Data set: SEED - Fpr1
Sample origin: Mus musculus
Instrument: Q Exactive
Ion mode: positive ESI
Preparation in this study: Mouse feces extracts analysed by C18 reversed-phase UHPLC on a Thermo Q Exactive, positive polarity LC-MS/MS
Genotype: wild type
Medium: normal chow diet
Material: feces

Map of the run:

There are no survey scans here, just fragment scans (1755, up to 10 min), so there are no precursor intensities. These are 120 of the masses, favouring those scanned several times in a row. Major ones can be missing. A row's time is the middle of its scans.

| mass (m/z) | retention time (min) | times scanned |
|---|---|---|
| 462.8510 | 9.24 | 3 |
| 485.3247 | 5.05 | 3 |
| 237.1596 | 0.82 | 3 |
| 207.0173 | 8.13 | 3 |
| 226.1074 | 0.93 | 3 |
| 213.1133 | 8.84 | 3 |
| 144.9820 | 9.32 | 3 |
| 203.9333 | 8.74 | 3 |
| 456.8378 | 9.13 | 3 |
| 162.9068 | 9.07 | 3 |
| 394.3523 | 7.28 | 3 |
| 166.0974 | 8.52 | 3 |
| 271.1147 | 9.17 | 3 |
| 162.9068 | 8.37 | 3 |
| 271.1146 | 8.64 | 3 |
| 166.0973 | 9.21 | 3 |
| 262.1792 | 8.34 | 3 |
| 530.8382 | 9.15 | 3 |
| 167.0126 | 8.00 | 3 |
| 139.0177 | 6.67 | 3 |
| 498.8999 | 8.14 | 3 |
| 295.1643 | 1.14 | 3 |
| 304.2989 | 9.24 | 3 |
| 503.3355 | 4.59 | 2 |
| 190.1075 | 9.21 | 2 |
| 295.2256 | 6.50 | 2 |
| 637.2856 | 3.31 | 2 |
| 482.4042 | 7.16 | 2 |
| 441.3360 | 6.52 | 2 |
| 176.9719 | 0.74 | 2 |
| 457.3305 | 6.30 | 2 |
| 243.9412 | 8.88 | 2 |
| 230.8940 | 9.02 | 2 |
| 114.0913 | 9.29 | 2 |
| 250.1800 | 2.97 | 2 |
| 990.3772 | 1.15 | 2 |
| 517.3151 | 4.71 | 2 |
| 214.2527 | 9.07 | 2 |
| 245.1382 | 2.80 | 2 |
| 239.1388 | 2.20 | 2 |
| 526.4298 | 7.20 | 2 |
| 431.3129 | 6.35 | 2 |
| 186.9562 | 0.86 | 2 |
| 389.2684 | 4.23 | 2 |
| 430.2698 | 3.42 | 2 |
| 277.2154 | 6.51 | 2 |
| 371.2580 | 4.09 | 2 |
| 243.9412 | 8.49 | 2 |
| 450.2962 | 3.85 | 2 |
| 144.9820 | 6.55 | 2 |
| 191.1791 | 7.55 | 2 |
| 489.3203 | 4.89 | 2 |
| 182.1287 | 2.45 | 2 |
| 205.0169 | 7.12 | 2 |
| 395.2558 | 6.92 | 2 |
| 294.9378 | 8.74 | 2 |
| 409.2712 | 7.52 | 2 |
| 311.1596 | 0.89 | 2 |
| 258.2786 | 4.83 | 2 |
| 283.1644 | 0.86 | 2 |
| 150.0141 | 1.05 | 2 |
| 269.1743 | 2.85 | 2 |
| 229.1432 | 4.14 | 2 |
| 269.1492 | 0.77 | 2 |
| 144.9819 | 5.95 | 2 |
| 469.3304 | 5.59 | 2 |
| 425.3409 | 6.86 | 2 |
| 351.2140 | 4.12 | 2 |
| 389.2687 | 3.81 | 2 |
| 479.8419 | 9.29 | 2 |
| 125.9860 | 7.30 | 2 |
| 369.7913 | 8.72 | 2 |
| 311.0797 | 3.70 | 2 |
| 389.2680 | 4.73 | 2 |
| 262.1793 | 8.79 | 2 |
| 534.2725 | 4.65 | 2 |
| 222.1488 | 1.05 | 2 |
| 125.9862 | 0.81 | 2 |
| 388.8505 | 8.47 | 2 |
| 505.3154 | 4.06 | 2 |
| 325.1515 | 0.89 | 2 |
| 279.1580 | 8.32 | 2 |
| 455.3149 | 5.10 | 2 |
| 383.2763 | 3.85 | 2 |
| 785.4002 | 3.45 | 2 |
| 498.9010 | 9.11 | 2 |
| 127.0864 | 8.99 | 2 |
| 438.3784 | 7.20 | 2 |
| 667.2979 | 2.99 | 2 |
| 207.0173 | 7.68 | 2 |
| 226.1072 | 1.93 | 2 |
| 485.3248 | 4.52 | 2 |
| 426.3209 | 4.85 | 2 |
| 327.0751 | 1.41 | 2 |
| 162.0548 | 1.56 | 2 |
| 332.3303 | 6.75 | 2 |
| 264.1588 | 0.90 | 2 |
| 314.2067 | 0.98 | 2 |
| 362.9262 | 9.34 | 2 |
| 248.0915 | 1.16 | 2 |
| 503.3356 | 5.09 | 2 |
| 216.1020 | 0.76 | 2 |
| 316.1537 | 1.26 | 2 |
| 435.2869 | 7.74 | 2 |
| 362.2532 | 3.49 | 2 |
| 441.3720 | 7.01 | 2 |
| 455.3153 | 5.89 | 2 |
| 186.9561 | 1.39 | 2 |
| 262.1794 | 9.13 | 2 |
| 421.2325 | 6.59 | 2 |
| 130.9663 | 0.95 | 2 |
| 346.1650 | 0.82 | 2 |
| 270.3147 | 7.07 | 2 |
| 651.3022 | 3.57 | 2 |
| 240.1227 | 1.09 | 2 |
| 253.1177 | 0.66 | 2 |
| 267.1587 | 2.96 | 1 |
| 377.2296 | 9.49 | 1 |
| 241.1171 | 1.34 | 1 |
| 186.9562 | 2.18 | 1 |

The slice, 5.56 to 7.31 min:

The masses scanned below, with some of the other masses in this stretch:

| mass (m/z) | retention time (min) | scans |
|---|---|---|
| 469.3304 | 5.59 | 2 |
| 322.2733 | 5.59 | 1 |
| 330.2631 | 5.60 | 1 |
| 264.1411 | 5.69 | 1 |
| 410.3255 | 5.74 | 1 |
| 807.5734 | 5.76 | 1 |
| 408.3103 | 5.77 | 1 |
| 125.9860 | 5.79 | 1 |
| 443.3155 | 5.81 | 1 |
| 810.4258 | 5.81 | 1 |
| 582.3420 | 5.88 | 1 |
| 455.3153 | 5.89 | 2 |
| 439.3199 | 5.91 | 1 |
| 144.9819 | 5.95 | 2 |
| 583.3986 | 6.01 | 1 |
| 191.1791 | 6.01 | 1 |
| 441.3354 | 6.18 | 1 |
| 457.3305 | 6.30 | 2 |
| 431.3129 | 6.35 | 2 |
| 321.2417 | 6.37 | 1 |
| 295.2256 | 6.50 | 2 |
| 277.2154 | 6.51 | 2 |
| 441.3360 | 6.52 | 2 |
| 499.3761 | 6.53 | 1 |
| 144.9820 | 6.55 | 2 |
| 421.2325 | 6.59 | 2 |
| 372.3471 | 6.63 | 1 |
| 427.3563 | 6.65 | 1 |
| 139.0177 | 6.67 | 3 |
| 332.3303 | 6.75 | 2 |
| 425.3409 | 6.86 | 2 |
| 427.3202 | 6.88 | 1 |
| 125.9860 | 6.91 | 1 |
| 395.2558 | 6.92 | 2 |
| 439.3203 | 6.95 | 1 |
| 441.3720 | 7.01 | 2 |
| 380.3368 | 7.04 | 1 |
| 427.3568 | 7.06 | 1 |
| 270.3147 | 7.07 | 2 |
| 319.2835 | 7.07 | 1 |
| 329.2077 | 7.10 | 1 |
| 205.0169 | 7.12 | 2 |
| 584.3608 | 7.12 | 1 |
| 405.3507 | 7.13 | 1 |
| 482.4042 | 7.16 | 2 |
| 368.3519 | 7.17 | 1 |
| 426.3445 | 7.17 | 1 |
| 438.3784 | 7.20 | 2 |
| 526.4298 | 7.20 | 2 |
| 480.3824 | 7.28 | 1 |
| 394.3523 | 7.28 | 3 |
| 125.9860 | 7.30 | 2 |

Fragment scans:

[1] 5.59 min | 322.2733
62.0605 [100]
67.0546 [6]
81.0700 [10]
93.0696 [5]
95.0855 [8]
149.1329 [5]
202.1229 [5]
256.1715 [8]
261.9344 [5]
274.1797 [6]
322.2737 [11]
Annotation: NAE 18:3, C20H35NO2, [M+H]+; N-acylethanolamine by its class-specific fragments.
Peaks:
  322.2737: precursor
  149.1329: C11H17+ loss of C9H19NO2
  95.0855: C7H11+
  93.0696: C7H9+
  81.0700: C6H9+
  67.0546: C5H7+
  62.0605: C2H8NO+

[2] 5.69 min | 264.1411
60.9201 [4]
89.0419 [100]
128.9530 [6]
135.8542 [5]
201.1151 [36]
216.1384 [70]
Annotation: Tentative composition C15H22NOS+.
Peaks:
  216.1384: C14H18NO+ loss of CH4S
  201.1151: C13H15NO+•
  89.0419: C4H9S+ loss of C11H13NO

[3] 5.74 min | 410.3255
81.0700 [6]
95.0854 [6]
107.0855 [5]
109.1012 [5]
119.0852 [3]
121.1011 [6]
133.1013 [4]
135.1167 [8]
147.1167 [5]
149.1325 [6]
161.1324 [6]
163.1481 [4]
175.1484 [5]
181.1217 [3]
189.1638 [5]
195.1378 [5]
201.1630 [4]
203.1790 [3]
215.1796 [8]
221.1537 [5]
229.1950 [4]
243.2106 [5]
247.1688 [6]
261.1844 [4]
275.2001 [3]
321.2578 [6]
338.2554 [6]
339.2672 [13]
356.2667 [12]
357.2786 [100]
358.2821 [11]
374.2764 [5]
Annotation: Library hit: Deoxycholic acid; C24H40O4; [M+NH4]+; C1CC2(C)C(CCC3C2CC(O)C2(C)C(C(C)CCC(=O)O)CCC32)CC1O. The isomer ChenoDeoxyCholic acid (CC(CCC(=O)O)C1CCC2C3C(O)CC4CC(O)CCC4(C)C3CCC12C) fits about as well. Belongs to Lipids and lipid-like molecules / Steroids and steroid derivatives.
Peaks:
  357.2786: C24H37O2+ loss of 2 H2O + NH3
  339.2672: C24H35O+
  321.2578: C24H33+
  221.1537: C14H21O2+ loss of C10H23NO2
  215.1796: C16H23+
  201.1630: C15H21+
  195.1378: C12H19O2+
  189.1638: C14H21+
  181.1217: C11H17O2+
  175.1484: C13H19+
  163.1481: C12H19+
  161.1324: C12H17+
  149.1325: C11H17+
  147.1167: C11H15+
  135.1167: C10H15+
  133.1013: C10H13+
  121.1011: C9H13+
  119.0852: C9H11+
  109.1012: C8H13+
  107.0855: C8H11+
  95.0854: C7H11+
  81.0700: C6H9+

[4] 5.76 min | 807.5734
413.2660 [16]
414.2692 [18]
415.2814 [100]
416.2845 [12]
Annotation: Comes out with scan 3, and the two masses fit one molecule, C24H40O4, as [M+NH4]+ there and [2M+Na]+ here. That would make the ion C48H80NaO8+.
Peaks:
  415.2814: C24H40NaO4+
  413.2660: C24H38NaO4+

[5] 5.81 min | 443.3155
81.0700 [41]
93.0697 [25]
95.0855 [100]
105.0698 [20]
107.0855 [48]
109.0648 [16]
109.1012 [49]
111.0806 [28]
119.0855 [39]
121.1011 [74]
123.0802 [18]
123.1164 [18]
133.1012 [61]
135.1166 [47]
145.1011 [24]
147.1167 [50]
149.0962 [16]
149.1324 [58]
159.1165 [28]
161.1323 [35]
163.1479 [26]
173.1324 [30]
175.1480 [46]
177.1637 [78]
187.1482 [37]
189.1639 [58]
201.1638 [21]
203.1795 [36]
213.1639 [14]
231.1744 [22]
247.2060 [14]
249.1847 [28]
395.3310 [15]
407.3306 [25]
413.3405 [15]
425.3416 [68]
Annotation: C28H43O4+; most likely C28H42O4 as [M+H]+. No structure assigned.
Peaks:
  249.1847: C16H25O2+ loss of C12H18O2
  247.2060: C17H27O+ loss of C11H16O3
  231.1744: C16H23O+
  213.1639: C16H21+
  203.1795: C15H23+
  201.1638: C15H21+
  189.1639: C14H21+
  187.1482: C14H19+
  177.1637: C13H21+
  175.1480: C13H19+
  173.1324: C13H17+
  163.1479: C12H19+
  161.1323: C12H17+
  159.1165: C12H15+
  149.1324: C11H17+
  149.0962: C10H13O+
  147.1167: C11H15+
  145.1011: C11H13+
  135.1166: C10H15+
  133.1012: C10H13+
  123.1164: C9H15+
  123.0802: C8H11O+
  121.1011: C9H13+
  119.0855: C9H11+
  111.0806: C7H11O+
  109.1012: C8H13+
  109.0648: C7H9O+
  107.0855: C8H11+
  105.0698: C8H9+
  95.0855: C7H11+
  93.0697: C7H9+
  81.0700: C6H9+
Structure candidates for C28H42O4 [M+H]+, most likely first:
  11% Triptocalline A, CC1=C2CCC3C(C)(CCC4(C)C5CC(C)C(=O)C(O)C5(C)CCC34C)C2CC(O)C1=O
  6% Ilekudinnol B, C=C1C(O)C(O)CC2(C)C1CCC1C3CCC4(C(=O)O)CCC(C)C(C)C4C3=CCC12C
  83% none of these

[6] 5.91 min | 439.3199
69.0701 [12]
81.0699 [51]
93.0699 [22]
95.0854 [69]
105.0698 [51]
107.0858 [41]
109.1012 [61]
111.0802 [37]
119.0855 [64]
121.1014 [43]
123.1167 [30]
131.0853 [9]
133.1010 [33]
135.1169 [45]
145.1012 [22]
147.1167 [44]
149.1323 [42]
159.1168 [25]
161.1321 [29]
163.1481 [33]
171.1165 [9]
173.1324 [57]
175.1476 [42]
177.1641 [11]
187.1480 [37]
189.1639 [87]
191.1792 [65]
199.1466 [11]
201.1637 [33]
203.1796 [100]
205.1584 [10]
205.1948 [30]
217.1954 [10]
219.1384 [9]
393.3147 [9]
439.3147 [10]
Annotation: Level 3: related to the [M+H]+ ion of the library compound, CC(=CCCC(C)C1CCC2(C)C3=CCC4C(C)(C)C(=O)CCC4(C)C3CCC12C)C(=O)O, with -CH4 (-16.0313 Da). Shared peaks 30, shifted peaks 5. Ion C29H43O3+, neutral C29H42O3. The scaffold is a hypothesis.
Peaks:
  219.1384: C14H19O2+
  205.1584: C14H21O+
  203.1796: C15H23+
  201.1637: C15H21+
  189.1639: C14H21+
  187.1480: C14H19+
  175.1476: C13H19+
  173.1324: C13H17+
  171.1165: C13H15+
  163.1481: C12H19+
  161.1321: C12H17+
  159.1168: C12H15+
  149.1323: C11H17+
  147.1167: C11H15+
  145.1012: C11H13+
  135.1169: C10H15+
  133.1010: C10H13+
  131.0853: C10H11+
  123.1167: C9H15+
  121.1014: C9H13+
  119.0855: C9H11+
  111.0802: C7H11O+
  109.1012: C8H13+
  107.0858: C8H11+
  105.0698: C8H9+
  95.0854: C7H11+
  93.0699: C7H9+
  81.0699: C6H9+
  69.0701: C5H9+

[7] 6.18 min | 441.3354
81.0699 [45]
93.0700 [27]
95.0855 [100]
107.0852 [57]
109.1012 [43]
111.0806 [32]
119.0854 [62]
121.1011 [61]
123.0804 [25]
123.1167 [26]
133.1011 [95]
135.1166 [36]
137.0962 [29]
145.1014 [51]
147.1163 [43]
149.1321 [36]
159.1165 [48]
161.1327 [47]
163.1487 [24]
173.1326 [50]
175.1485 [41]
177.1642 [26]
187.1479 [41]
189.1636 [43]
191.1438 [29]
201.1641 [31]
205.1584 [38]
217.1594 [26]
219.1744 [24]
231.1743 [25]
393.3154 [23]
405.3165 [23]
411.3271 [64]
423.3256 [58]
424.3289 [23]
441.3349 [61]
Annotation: Level 3: related to the [M+H]+ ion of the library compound, CC(=CCCC(C)C1CCC2(C)C3=CCC4C(C)(C)C(=O)CCC4(C)C3CCC12C)C(=O)O, with -CH2 (-14.0157 Da). 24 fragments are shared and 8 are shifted. Formula C29H44O3, [M+H]+. Suggests one CH2 fewer (demethylated form or lower homolog). The formula is firmer than the structure.
Peaks:
  441.3349: precursor
  423.3256: C29H43O2+ loss of H2O
  205.1584: C14H21O+
  201.1641: C15H21+
  191.1438: C13H19O+
  189.1636: C14H21+
  187.1479: C14H19+
  175.1485: C13H19+
  173.1326: C13H17+
  163.1487: C12H19+
  161.1327: C12H17+
  159.1165: C12H15+
  149.1321: C11H17+
  147.1163: C11H15+
  145.1014: C11H13+
  135.1166: C10H15+
  133.1011: C10H13+
  123.1167: C9H15+
  123.0804: C8H11O+
  121.1011: C9H13+
  119.0854: C9H11+
  111.0806: C7H11O+
  109.1012: C8H13+
  107.0852: C8H11+
  95.0855: C7H11+
  93.0700: C7H9+
  81.0699: C6H9+

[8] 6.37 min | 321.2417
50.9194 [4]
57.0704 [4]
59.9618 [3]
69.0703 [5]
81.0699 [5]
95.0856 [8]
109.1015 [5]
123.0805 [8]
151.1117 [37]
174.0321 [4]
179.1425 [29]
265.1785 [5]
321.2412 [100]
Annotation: The ion is C20H33O3+.
Peaks:
  321.2412: precursor
  265.1785: C16H25O3+ loss of C4H8
  179.1425: C12H19O+ loss of C8H14O2
  151.1117: C10H15O+ loss of C10H18O2
  123.0805: C8H11O+ loss of C12H22O2
  109.1015: C8H13+
  95.0856: C7H11+
  81.0699: C6H9+
  69.0703: C5H9+
  57.0704: C4H9+

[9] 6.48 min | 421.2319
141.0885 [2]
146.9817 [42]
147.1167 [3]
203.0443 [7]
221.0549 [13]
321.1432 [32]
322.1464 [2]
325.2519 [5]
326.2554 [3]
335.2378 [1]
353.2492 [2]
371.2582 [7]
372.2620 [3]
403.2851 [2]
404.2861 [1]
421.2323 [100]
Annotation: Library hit: Tri(butoxyethyl)phosphate; C18H39O7P; [M+Na]+; CCCCOCCOP(=O)(OCCOCCCC)OCCOCCCC. No standard was run, so an isomer is possible. Compound class: Organic acids and derivatives / Organic phosphoric acids and derivatives.
Peaks:
  421.2323: precursor
  321.1432: C12H27NaO6P+ loss of C6H12O
  221.0549: C6H15NaO5P+
  203.0443: C6H13NaO4P+
  146.9817: C2H5NaO4P+
  141.0885: C6H14NaO2+

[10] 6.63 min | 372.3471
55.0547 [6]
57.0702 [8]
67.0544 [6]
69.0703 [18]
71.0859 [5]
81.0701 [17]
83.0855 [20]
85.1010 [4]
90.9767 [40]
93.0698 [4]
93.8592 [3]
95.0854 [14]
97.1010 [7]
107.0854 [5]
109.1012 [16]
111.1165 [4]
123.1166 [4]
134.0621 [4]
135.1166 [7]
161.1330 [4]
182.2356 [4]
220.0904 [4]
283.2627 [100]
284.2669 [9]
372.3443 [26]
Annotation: The ion is C22H46NO3+.
Peaks:
  372.3443: precursor
  283.2627: C18H35O2+ loss of C4H11NO
  161.1330: C12H17+
  135.1166: C10H15+
  123.1166: C9H15+
  109.1012: C8H13+
  107.0854: C8H11+
  97.1010: C7H13+
  95.0854: C7H11+
  93.0698: C7H9+
  85.1010: C6H13+
  83.0855: C6H11+
  81.0701: C6H9+
  71.0859: C5H11+
  69.0703: C5H9+
  67.0544: C5H7+
  57.0702: C4H9+
  55.0547: C4H7+
Structure candidates for C22H42O3 [M+NH4]+, most likely first:
  10% 6-heptadecyl-4-hydroxyoxan-2-one, CCCCCCCCCCCCCCCCCC1CC(O)CC(=O)O1
  90% none of these

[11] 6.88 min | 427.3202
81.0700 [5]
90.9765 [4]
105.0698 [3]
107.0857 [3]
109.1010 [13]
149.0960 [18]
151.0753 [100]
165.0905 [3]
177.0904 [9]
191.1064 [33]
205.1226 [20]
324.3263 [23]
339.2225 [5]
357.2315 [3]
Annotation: The ion is C28H43O3+. Likely class: Prenol lipids.
Peaks:
  205.1226: C13H17O2+
  191.1064: C12H15O2+
  177.0904: C11H13O2+
  151.0753: C9H11O2+
  149.0960: C10H13O+
  109.1010: C8H13+
  81.0700: C6H9+

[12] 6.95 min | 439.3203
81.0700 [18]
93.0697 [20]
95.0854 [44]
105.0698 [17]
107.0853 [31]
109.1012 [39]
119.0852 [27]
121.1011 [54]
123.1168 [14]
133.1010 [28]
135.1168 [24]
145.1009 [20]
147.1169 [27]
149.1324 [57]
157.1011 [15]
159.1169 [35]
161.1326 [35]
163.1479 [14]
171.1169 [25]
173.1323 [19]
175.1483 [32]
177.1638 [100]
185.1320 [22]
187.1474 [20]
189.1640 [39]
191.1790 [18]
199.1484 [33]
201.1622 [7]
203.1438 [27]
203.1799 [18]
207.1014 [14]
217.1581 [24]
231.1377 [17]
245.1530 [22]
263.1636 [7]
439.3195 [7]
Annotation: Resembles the [M+H-H2O]+ spectrum of 3-Hydroxy-11-ursen-28,13-olide (CC1CCC23CCC4(C)C5(C)CCC6C(C)(C)C(O)CCC6(C)C5C=CC4(OC2=O)C3C1C, m/z 437.3414); the precursor differs by +O -CH2. (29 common, 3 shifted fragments) That gives C29H43O3+. The formula is firmer than the structure.
Peaks:
  439.3195: precursor
  231.1377: C15H19O2+
  217.1581: C15H21O+
  203.1799: C15H23+
  203.1438: C14H19O+
  199.1484: C15H19+
  191.1790: C14H23+
  189.1640: C14H21+
  187.1474: C14H19+
  185.1320: C14H17+
  177.1638: C13H21+
  175.1483: C13H19+
  173.1323: C13H17+
  171.1169: C13H15+
  163.1479: C12H19+
  161.1326: C12H17+
  159.1169: C12H15+
  157.1011: C12H13+
  149.1324: C11H17+
  147.1169: C11H15+
  145.1009: C11H13+
  135.1168: C10H15+
  133.1010: C10H13+
  123.1168: C9H15+
  121.1011: C9H13+
  119.0852: C9H11+
  109.1012: C8H13+
  107.0853: C8H11+
  105.0698: C8H9+
  95.0854: C7H11+
  93.0697: C7H9+
  81.0700: C6H9+

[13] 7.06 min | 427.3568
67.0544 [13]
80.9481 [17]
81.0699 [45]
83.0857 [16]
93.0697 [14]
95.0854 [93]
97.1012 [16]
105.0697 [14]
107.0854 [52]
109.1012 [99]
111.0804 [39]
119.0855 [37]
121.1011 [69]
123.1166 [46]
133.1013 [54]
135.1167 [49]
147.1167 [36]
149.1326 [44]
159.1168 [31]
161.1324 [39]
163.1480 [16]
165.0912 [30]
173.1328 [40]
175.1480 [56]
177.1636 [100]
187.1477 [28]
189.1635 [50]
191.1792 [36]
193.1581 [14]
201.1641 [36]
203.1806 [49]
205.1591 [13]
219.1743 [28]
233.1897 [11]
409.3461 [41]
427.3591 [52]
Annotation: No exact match. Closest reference: 24(S)-hydroxycholesterol, CC(C)C(O)CCC(C)C1CCC2C3CC=C4CC(O)CCC4(C)C3CCC12C ([M+H-H2O]+ 385.3465), shifted by +42.0106 (+C2H2O). 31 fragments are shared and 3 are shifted. Ion formula C29H47O2+. Treat the relationship as a lead only.
Peaks:
  427.3591: precursor
  409.3461: C29H45O+ loss of H2O
  233.1897: C16H25O+ loss of C13H22O
  219.1743: C15H23O+
  205.1591: C14H21O+
  201.1641: C15H21+
  191.1792: C14H23+
  189.1635: C14H21+
  187.1477: C14H19+
  177.1636: C13H21+
  175.1480: C13H19+
  173.1328: C13H17+
  163.1480: C12H19+
  161.1324: C12H17+
  159.1168: C12H15+
  149.1326: C11H17+
  147.1167: C11H15+
  135.1167: C10H15+
  133.1013: C10H13+
  123.1166: C9H15+
  121.1011: C9H13+
  119.0855: C9H11+
  111.0804: C7H11O+
  109.1012: C8H13+
  107.0854: C8H11+
  105.0697: C8H9+
  97.1012: C7H13+
  95.0854: C7H11+
  93.0697: C7H9+
  83.0857: C6H11+
  81.0699: C6H9+
  67.0544: C5H7+

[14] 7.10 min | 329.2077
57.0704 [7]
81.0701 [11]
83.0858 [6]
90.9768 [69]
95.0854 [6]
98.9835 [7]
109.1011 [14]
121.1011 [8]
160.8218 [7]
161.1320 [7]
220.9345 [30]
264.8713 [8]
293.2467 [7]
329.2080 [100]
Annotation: The ion is C19H30NaO3+. This ion alone may not settle the call.

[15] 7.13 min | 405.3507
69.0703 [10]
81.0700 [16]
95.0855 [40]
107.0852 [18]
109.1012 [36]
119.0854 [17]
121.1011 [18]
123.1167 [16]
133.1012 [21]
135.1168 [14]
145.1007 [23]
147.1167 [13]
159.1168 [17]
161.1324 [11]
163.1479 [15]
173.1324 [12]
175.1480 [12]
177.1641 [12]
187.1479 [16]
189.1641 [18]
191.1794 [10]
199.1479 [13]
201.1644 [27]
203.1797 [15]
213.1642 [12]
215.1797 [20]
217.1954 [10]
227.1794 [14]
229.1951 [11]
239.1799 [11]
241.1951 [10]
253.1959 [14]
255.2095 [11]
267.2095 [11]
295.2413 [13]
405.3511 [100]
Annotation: C30H45+; most likely C30H48O2 as [M+H-2H2O]+. No structure assigned.
Peaks:
  405.3511: precursor
  295.2413: C22H31+ loss of C8H14
  267.2095: C20H27+ loss of C10H18
  255.2095: C19H27+ loss of C11H18
  253.1959: C19H25+ loss of C11H20
  241.1951: C18H25+ loss of C12H20
  239.1799: C18H23+ loss of C12H22
  229.1951: C17H25+ loss of C13H20
  227.1794: C17H23+ loss of C13H22
  217.1954: C16H25+ loss of C14H20
  215.1797: C16H23+ loss of C14H22
  213.1642: C16H21+ loss of C14H24
  203.1797: C15H23+
  201.1644: C15H21+
  199.1479: C15H19+
  191.1794: C14H23+
  189.1641: C14H21+
  187.1479: C14H19+
  177.1641: C13H21+
  175.1480: C13H19+
  173.1324: C13H17+
  163.1479: C12H19+
  161.1324: C12H17+
  159.1168: C12H15+
  147.1167: C11H15+
  145.1007: C11H13+
  135.1168: C10H15+
  133.1012: C10H13+
  123.1167: C9H15+
  121.1011: C9H13+
  119.0854: C9H11+
  109.1012: C8H13+
  107.0852: C8H11+
  95.0855: C7H11+
  81.0700: C6H9+
  69.0703: C5H9+

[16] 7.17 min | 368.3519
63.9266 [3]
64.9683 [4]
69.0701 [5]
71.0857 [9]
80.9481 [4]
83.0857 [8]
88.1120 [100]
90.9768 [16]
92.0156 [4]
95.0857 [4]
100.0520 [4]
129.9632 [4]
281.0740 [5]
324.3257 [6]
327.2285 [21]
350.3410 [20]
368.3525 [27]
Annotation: C23H46NO2+; most likely C23H45NO2 as [M+H]+. No structure assigned.
Peaks:
  368.3525: precursor
  350.3410: C23H44NO+ loss of H2O
  324.3257: C21H42NO+ loss of C2H4O
  95.0857: C7H11+
  88.1120: C5H14N+
  83.0857: C6H11+
  71.0857: C5H11+
  69.0701: C5H9+

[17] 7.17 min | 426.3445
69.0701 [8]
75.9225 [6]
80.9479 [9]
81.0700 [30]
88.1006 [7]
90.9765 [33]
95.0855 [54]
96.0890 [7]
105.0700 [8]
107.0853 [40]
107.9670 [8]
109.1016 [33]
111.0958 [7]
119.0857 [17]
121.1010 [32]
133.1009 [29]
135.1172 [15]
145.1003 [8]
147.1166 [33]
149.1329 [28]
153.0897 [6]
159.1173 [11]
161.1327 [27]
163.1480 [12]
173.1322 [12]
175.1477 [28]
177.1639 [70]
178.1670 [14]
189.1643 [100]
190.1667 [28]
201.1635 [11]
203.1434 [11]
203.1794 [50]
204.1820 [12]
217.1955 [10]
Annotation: Tentative composition C29H45O2+. What was isolated is the M+1 isotope of that ion.

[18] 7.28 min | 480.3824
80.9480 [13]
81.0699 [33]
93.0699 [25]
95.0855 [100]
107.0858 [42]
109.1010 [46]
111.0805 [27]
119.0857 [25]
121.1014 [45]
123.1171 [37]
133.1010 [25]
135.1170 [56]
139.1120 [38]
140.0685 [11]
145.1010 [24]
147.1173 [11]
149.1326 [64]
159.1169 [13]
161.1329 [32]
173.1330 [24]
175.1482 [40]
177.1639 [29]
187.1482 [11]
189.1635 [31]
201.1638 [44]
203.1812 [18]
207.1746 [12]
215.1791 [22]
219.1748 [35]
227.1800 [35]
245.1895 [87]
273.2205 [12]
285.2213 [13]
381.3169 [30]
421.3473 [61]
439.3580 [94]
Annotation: Tentative composition C32H50NO2+.
Peaks:
  439.3580: C30H47O2+ loss of C2H3N
  421.3473: C30H45O+ loss of C2H5NO
  381.3169: C27H41O+ loss of C5H9NO
  285.2213: C20H29O+ loss of C12H21NO
  273.2205: C19H29O+
  245.1895: C17H25O+
  227.1800: C17H23+
  219.1748: C15H23O+
  215.1791: C16H23+
  207.1746: C14H23O+
  201.1638: C15H21+
  189.1635: C14H21+
  187.1482: C14H19+
  177.1639: C13H21+
  175.1482: C13H19+
  173.1330: C13H17+
  161.1329: C12H17+
  159.1169: C12H15+
  149.1326: C11H17+
  147.1173: C11H15+
  145.1010: C11H13+
  139.1120: C9H15O+
  135.1170: C10H15+
  133.1010: C10H13+
  123.1171: C9H15+
  121.1014: C9H13+
  119.0857: C9H11+
  111.0805: C7H11O+
  109.1010: C8H13+
  107.0858: C8H11+
  95.0855: C7H11+
  93.0699: C7H9+
  81.0699: C6H9+

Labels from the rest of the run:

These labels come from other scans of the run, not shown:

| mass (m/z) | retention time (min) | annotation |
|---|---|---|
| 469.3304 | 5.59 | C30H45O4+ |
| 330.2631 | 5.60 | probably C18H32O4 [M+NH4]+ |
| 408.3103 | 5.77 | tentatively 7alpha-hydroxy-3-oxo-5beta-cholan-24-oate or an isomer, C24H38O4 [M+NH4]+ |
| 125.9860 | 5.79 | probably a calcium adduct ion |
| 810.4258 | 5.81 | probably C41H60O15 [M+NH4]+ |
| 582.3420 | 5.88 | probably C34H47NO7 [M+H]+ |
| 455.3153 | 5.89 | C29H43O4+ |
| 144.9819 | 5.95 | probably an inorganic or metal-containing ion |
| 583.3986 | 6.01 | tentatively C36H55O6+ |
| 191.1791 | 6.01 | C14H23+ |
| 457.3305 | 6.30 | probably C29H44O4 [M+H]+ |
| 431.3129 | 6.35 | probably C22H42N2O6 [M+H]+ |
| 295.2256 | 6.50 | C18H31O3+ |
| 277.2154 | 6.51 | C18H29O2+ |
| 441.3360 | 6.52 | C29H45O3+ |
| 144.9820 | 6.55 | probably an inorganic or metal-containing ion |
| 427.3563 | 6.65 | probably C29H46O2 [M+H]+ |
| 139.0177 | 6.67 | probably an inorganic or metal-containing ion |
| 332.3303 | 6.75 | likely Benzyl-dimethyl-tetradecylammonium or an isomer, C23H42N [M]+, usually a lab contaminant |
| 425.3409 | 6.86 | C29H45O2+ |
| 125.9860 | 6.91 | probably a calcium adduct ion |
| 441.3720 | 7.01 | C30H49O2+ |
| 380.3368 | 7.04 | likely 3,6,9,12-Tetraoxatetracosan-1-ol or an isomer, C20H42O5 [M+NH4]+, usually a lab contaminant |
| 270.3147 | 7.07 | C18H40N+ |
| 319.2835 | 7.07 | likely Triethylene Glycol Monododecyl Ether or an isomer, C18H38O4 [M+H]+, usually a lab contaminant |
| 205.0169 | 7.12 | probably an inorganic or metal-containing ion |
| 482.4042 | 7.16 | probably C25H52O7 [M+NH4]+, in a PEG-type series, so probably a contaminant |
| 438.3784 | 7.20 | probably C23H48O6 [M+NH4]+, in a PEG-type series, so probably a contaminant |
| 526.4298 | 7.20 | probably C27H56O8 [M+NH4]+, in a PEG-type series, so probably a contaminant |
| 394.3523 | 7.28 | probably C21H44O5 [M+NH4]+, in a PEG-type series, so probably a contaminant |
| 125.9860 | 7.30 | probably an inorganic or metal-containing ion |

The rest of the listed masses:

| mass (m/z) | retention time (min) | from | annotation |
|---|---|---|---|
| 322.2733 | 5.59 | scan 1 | NAE 18:3, C20H35NO2 [M+H]+ |
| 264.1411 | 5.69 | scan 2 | tentatively C15H22NOS+ |
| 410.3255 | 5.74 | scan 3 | putatively Deoxycholic acid or an isomer, C24H40O4 [M+NH4]+ |
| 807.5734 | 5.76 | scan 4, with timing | probably [2M+Na]+ of the molecule that gives 410.3255 (putatively Deoxycholic acid or an isomer) |
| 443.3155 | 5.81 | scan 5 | probably C28H42O4 [M+H]+ |
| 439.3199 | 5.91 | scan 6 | probably C29H42O3 [M+H]+ |
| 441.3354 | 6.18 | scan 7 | probably C29H44O3 [M+H]+ |
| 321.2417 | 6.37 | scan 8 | C20H33O3+ |
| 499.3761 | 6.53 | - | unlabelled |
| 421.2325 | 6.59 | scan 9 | putatively Tri(butoxyethyl)phosphate, C18H39O7P [M+Na]+, usually a lab contaminant |
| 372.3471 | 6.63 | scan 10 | C22H46NO3+ |
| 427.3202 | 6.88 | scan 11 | C28H43O3+ |
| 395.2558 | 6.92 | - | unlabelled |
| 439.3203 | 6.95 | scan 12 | C29H43O3+ |
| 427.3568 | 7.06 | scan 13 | C29H47O2+ |
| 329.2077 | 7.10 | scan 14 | probably C19H30NaO3+ |
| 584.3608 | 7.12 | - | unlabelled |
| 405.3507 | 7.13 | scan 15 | probably C30H48O2 [M+H-2H2O]+ |
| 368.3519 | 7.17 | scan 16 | probably C23H45NO2 [M+H]+ |
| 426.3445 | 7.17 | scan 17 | perhaps an isotope peak of C29H45O2+ |
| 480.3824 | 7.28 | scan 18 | tentatively C32H50NO2+ |

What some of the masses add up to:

- At 5.74 min, 2 masses probably come from one molecule, putatively Deoxycholic acid or an isomer (C24H40O4): 410.3255 [M+NH4]+ and 807.5734 [2M+Na]+.